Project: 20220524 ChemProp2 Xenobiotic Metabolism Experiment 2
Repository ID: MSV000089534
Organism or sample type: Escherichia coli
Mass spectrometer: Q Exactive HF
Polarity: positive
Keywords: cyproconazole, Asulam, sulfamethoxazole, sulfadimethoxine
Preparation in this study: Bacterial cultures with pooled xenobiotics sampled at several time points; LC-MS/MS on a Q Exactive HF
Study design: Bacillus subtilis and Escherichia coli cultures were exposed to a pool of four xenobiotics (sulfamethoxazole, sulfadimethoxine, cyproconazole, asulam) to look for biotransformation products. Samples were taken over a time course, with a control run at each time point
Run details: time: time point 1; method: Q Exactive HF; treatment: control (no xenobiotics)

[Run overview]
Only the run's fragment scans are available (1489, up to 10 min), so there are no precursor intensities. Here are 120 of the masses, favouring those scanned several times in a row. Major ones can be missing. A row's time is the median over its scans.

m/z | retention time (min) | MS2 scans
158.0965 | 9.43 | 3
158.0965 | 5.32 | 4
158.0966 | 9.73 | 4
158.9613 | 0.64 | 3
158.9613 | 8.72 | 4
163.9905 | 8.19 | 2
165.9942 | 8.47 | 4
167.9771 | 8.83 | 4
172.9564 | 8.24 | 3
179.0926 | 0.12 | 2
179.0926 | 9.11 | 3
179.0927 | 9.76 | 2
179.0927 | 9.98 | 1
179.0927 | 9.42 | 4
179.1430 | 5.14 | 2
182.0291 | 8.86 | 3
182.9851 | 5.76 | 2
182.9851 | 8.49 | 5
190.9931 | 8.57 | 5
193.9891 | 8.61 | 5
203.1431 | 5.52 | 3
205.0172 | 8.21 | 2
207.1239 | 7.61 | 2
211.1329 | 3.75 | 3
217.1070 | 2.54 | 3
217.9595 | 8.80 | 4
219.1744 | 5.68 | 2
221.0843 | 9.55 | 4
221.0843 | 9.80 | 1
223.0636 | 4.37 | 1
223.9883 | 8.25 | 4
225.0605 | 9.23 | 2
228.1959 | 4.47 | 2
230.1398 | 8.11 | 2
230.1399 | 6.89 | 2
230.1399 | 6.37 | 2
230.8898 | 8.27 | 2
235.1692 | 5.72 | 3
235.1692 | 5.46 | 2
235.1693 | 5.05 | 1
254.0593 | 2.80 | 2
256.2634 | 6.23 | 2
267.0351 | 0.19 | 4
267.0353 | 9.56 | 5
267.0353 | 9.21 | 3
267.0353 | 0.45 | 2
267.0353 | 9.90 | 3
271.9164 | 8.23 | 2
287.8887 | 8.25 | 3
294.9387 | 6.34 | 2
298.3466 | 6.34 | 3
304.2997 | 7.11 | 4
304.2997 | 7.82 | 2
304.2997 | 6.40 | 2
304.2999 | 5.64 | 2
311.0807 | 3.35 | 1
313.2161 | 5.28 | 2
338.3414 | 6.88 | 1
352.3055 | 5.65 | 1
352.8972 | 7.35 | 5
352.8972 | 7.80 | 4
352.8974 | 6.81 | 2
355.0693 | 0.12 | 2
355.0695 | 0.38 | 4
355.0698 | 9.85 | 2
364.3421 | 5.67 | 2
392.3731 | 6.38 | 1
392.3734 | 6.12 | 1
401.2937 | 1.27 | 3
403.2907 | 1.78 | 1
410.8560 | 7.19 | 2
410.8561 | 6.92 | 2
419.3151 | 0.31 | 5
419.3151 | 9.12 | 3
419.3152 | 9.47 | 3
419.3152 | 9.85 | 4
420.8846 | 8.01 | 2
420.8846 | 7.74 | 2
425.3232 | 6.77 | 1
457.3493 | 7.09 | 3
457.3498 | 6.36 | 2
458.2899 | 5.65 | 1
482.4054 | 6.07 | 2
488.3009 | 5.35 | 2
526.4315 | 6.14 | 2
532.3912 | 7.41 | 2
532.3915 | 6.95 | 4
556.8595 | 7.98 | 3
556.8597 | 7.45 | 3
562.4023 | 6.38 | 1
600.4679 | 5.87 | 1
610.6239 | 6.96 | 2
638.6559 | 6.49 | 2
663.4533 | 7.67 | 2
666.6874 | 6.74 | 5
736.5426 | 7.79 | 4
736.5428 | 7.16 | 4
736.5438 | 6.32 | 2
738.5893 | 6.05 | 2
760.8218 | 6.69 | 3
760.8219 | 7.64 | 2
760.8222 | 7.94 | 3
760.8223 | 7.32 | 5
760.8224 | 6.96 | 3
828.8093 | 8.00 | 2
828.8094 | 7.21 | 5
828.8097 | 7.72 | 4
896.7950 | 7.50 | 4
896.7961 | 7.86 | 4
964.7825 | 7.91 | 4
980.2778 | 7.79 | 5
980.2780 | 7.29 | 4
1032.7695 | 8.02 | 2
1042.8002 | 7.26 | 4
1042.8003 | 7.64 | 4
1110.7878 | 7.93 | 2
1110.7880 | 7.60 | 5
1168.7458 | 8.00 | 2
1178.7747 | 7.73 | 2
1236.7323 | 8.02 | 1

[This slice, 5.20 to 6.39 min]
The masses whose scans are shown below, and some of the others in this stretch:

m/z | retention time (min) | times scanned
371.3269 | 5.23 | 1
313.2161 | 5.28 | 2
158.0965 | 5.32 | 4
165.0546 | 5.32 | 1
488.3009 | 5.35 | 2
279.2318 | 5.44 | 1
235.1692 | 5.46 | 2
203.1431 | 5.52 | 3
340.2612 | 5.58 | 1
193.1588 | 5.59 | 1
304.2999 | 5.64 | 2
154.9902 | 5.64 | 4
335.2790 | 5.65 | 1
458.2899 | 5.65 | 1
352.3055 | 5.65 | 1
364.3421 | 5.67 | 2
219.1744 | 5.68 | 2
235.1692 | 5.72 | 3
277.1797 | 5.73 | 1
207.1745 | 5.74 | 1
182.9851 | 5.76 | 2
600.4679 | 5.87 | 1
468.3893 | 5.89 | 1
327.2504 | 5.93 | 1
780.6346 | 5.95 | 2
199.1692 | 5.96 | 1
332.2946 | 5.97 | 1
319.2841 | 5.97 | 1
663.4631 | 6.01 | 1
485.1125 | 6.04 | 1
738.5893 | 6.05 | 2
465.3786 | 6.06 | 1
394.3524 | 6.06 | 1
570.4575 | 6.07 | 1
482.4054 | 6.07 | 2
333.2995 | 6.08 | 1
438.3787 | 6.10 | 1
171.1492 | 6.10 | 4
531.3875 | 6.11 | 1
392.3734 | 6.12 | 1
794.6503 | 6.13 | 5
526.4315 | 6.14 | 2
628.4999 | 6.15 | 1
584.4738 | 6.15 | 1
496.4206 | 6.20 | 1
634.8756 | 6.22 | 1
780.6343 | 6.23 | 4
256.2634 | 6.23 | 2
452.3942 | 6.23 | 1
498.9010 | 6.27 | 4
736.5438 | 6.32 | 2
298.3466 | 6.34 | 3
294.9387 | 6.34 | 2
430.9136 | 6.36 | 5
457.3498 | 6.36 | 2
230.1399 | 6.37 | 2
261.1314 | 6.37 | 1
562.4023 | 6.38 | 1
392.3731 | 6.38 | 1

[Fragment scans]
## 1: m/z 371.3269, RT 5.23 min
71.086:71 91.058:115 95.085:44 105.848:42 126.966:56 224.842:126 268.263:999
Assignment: Composition C21H43N2O3+; not identified further. (p = 1.00). Likely class: Carboxylic acids and derivatives.
Peaks:
  m/z 71.086 C5H11+
  m/z 95.085 C7H11+
  m/z 268.263 C17H34NO+

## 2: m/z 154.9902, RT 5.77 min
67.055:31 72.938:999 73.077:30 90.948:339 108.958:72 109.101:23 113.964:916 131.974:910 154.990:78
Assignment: Likely inorganic or metal-containing ion. (p = 0.80)

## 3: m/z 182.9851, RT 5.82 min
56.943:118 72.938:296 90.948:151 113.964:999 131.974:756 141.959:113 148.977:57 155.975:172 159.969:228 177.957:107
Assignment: Likely inorganic or metal-containing ion. (p = 0.80)

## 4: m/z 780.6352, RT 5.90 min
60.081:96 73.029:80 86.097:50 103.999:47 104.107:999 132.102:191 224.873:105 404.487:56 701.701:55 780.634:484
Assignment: C46H86NO8+; most likely C46H86NO8 as [M]+. No structure assigned. (p = 0.88). Likely class: Glycerolipids.
Peaks:
  m/z 60.081 C3H10N+
  m/z 73.029 C3H5O2+
  m/z 86.097 C5H12N+
  m/z 103.999 C2H2NO4+
  m/z 104.107 C5H14NO+
  m/z 132.102 C6H14NO2+
  m/z 780.634 C46H86NO8+ precursor

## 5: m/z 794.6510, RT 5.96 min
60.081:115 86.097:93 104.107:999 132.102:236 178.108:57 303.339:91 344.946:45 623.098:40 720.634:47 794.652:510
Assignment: Tentative composition C47H88NO8+. (p = 0.67).
Peaks:
  m/z 60.081 C3H10N+
  m/z 86.097 C5H12N+
  m/z 104.107 C5H14NO+
  m/z 132.102 C6H14NO2+
  m/z 178.108 C7H16NO4+
  m/z 794.652 C47H88NO8+ precursor

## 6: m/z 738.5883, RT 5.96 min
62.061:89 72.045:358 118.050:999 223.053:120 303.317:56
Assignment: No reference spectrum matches. No confident formula. Low-mass fragments fit 118.050 C4H8NO3+, 72.045 C3H6NO+.

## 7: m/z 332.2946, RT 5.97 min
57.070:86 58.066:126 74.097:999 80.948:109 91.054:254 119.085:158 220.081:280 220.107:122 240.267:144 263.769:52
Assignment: Composition C22H38NO+; not identified further. (p = 0.99).
Peaks:
  m/z 57.070 C4H9+
  m/z 58.066 C3H8N+
  m/z 74.097 C4H12N+
  m/z 91.054 C7H7+
  m/z 119.085 C9H11+

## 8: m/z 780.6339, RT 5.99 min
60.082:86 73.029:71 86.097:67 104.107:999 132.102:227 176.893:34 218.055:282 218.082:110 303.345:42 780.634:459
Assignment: C46H86NO8+; most likely C46H86NO8 as [M]+. No structure assigned. (p = 0.87). Likely class: Glycerolipids.
Peaks:
  m/z 60.082 C3H10N+
  m/z 73.029 C3H5O2+
  m/z 86.097 C5H12N+
  m/z 104.107 C5H14NO+
  m/z 132.102 C6H14NO2+
  m/z 218.082 C12H12NO3+
  m/z 780.634 C46H86NO8+ precursor

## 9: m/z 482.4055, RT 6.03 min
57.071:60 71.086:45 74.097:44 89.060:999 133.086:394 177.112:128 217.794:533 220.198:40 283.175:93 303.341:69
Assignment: C25H56NO7+; most likely C25H52O7 as [M+NH4]+. No structure assigned. (p = 0.89).
Candidates for C25H52O7 [M+NH4]+, with the chance of each:
  21% CCCCCCCCCCCCCOCCOCCOCCOCCOCCOCCO
  12% CCCCCCCCCCCC(C)OCCOCCOCCOCCOCCOCCO (in silico)
  3% CC(C)CCCCCCCCCCOCCOCCOCCOCCOCCOCCO
  64% something else
Peaks:
  m/z 57.071 C4H9+
  m/z 71.086 C5H11+
  m/z 283.175 C12H27O7+

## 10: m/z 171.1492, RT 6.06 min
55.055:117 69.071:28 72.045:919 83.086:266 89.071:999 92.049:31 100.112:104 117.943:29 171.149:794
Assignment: C9H19N2O+; most likely C9H18N2O as [M+H]+. No structure assigned. (p = 0.90).
Candidates for C9H18N2O [M+H]+, with the chance of each:
  28% 3-Cyclohexyl-1,1-dimethylurea, CN(C)C(=O)NC1CCCCC1
  72% something else
Peaks:
  m/z 55.055 C4H7+
  m/z 72.045 C3H6NO+
  m/z 83.086 C6H11+
  m/z 89.071 C3H9N2O+
  m/z 100.112 C6H14N+
  m/z 171.149 C9H19N2O+ precursor

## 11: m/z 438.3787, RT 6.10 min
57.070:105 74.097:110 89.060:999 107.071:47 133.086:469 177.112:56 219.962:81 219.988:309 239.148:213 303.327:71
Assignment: C23H52NO6+; most likely C23H48O6 as [M+NH4]+. No structure assigned. (p = 0.92). Likely class: Organooxygen compounds.
Candidates for C23H48O6 [M+NH4]+, with the chance of each:
  19% 2-[2-[2-[2-(2-tridecoxyethoxy)ethoxy]ethoxy]ethoxy]ethanol, CCCCCCCCCCCCCOCCOCCOCCOCCOCCO
  13% CCCCCCCCCCCC(C)OCCOCCOCCOCCOCCO (in silico)
  68% something else
Peaks:
  m/z 57.070 C4H9+
  m/z 107.071 C4H11O3+

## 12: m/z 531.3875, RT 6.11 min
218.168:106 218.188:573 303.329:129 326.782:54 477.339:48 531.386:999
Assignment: C27H56NaO8+; most likely C27H56O8 as [M+Na]+. No structure assigned. (p = 0.91). Likely class: Organooxygen compounds. This ion alone may not settle the call.
Peaks:
  m/z 218.168 C15H22O+•
  m/z 531.386 C27H56NaO8+ precursor

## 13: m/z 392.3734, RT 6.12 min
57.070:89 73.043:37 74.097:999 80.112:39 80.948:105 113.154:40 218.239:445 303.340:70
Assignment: Tentative composition C22H50NO4+. (p = 0.87). Likely class: Organooxygen compounds. A better scan would help confirm this.
Peaks:
  m/z 57.070 C4H9+

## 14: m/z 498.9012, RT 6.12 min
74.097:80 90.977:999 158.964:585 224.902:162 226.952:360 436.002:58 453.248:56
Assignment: Likely salt cluster ion. (p = 0.96)

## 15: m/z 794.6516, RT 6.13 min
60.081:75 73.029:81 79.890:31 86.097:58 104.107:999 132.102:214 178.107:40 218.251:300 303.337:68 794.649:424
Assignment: Tentative composition C47H88NO8+. (p = 0.67).
Peaks:
  m/z 60.081 C3H10N+
  m/z 73.029 C3H5O2+
  m/z 86.097 C5H12N+
  m/z 104.107 C5H14NO+
  m/z 132.102 C6H14NO2+
  m/z 178.107 C7H16NO4+
  m/z 794.649 C47H88NO8+ precursor

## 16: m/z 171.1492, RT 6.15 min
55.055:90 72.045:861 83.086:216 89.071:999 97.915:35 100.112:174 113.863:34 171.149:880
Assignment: C9H19N2O+; most likely C9H18N2O as [M+H]+. No structure assigned. (p = 0.89).
Candidates for C9H18N2O [M+H]+, with the chance of each:
  28% 3-Cyclohexyl-1,1-dimethylurea, CN(C)C(=O)NC1CCCCC1
  72% something else
Peaks:
  m/z 55.055 C4H7+
  m/z 72.045 C3H6NO+
  m/z 83.086 C6H11+
  m/z 89.071 C3H9N2O+
  m/z 100.112 C6H14N+
  m/z 171.149 C9H19N2O+ precursor

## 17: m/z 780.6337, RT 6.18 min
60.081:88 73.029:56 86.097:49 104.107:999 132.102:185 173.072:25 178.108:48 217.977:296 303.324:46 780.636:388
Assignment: C46H86NO8+; most likely C46H86NO8 as [M]+. No structure assigned. (p = 0.88). Likely class: Glycerolipids.
Peaks:
  m/z 60.081 C3H10N+
  m/z 73.029 C3H5O2+
  m/z 86.097 C5H12N+
  m/z 104.107 C5H14NO+
  m/z 132.102 C6H14NO2+
  m/z 178.108 C7H16NO4+
  m/z 780.636 C46H86NO8+ precursor

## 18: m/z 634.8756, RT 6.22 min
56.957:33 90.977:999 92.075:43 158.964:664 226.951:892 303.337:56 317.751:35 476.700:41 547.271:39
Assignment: Likely salt cluster ion. (p = 0.80)

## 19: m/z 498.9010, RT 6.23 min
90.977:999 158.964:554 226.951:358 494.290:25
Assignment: Likely salt cluster ion. (p = 0.96)

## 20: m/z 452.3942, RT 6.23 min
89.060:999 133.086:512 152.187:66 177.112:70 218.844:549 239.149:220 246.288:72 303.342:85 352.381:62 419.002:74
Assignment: C24H54NO6+; most likely C24H50O6 as [M+NH4]+. No structure assigned. (p = 0.93). Likely class: Organooxygen compounds.
Peaks:
  m/z 239.149 C10H23O6+

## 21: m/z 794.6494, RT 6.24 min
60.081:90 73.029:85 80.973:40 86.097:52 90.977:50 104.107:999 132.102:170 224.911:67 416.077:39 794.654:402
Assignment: Tentative composition C47H88NO8+. (p = 0.67).
Peaks:
  m/z 60.081 C3H10N+
  m/z 73.029 C3H5O2+
  m/z 86.097 C5H12N+
  m/z 104.107 C5H14NO+
  m/z 132.102 C6H14NO2+
  m/z 794.654 C47H88NO8+ precursor

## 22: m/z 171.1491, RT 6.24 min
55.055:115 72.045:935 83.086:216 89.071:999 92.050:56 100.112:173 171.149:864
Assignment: C9H19N2O+; most likely C9H18N2O as [M+H]+. No structure assigned. (p = 0.90).
Candidates for C9H18N2O [M+H]+, with the chance of each:
  28% 3-Cyclohexyl-1,1-dimethylurea, CN(C)C(=O)NC1CCCCC1
  72% something else
Peaks:
  m/z 55.055 C4H7+
  m/z 72.045 C3H6NO+
  m/z 83.086 C6H11+
  m/z 89.071 C3H9N2O+
  m/z 92.050 C6H6N+
  m/z 100.112 C6H14N+
  m/z 171.149 C9H19N2O+ precursor

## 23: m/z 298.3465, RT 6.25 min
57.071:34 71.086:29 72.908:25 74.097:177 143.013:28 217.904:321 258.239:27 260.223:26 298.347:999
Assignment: Composition C20H44N+; not identified further.

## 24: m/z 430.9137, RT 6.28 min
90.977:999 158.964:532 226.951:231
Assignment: Likely salt cluster ion. (p = 0.84)

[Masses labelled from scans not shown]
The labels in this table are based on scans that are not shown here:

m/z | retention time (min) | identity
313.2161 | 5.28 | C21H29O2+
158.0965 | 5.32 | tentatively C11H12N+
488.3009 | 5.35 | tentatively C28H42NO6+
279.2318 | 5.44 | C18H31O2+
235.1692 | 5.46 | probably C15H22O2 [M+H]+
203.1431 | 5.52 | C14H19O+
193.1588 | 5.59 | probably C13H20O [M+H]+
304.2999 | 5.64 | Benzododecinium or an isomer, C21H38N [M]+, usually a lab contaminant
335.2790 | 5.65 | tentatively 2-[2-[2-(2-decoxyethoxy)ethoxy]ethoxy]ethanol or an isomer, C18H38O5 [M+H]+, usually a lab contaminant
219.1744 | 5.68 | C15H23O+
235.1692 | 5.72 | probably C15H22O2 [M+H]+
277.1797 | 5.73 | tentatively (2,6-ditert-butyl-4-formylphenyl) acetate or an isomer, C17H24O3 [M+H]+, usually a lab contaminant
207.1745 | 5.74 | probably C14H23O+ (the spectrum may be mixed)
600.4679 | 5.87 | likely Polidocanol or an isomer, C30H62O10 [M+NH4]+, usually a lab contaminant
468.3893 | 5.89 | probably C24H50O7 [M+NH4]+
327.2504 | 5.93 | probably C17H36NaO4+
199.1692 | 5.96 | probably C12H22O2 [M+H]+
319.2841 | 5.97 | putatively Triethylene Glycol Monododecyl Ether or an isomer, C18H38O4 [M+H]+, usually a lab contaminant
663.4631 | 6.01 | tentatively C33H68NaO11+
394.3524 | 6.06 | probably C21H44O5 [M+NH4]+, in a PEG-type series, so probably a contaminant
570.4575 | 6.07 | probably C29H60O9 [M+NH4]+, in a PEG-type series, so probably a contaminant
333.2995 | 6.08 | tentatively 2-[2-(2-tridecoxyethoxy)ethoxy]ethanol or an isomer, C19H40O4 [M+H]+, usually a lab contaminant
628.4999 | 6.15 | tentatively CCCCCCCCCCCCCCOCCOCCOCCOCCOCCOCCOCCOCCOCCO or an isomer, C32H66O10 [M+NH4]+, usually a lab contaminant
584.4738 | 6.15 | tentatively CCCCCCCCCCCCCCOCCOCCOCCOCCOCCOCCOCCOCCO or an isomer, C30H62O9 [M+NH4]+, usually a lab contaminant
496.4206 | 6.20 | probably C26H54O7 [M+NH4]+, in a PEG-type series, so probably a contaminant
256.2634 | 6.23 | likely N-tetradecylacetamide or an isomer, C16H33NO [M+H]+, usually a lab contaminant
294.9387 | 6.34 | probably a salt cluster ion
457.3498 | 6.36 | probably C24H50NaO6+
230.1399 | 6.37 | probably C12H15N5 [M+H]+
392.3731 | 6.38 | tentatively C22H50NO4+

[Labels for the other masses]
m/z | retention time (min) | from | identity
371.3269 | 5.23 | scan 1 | C21H43N2O3+
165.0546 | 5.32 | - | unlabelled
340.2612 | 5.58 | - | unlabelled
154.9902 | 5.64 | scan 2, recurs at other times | probably an inorganic or metal-containing ion (perhaps background, or a peak's tail)
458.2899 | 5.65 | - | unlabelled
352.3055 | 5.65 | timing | probably [M+NH4]+ of the molecule that gives 335.2790 (C18H38O5), usually a lab contaminant
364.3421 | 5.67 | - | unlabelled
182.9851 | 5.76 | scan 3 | probably an inorganic or metal-containing ion
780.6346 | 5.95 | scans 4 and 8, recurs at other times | probably C46H86NO8 [M]+ (perhaps background, or a peak's tail)
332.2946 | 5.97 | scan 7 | C22H38NO+
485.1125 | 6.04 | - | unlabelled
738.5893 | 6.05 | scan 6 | unlabelled
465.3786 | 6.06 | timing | probably [M+H]+ of the molecule that gives 482.4054 (C25H52O7), in a PEG-type series, so probably a contaminant
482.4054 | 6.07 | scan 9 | probably C25H52O7 [M+NH4]+, in a PEG-type series, so probably a contaminant
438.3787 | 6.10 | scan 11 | probably C23H48O6 [M+NH4]+, in a PEG-type series, so probably a contaminant
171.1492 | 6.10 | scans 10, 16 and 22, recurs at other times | probably C9H18N2O [M+H]+ (perhaps background, or a peak's tail)
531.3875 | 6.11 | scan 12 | probably C27H56O8 [M+Na]+
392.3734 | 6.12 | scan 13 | tentatively C22H50NO4+
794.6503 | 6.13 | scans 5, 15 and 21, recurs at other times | tentatively C47H88NO8+ (perhaps background, or a peak's tail)
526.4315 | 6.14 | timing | probably [M+NH4]+ of the molecule that gives 531.3875 (C27H56O8)
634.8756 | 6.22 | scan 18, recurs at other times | probably a salt cluster ion (perhaps background, or a peak's tail)
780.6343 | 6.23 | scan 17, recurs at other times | probably C46H86NO8 [M]+ (perhaps background, or a peak's tail)
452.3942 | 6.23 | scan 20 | probably C24H50O6 [M+NH4]+, in a PEG-type series, so probably a contaminant
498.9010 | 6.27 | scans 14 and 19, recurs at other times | probably a salt cluster ion (perhaps background, or a peak's tail)
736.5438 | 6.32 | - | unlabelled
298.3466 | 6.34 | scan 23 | probably C20H44N+
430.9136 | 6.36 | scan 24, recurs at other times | probably a salt cluster ion (perhaps background, or a peak's tail)
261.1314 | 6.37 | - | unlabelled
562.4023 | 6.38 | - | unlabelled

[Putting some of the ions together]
- At 5.65 min, 2 masses probably come from one molecule, tentatively 2-[2-[2-(2-decoxyethoxy)ethoxy]ethoxy]ethanol or an isomer (C18H38O5), usually a lab contaminant: 335.2790 [M+H]+ and 352.3055 [M+NH4]+.
- At 6.07 min, 2 masses probably come from one molecule, C25H52O7, in a PEG-type series, so probably a contaminant: 482.4054 [M+NH4]+ and 465.3786 [M+H]+.
- At 6.11 min, 2 masses probably come from one molecule, C27H56O8: 531.3875 [M+Na]+ and 526.4315 [M+NH4]+.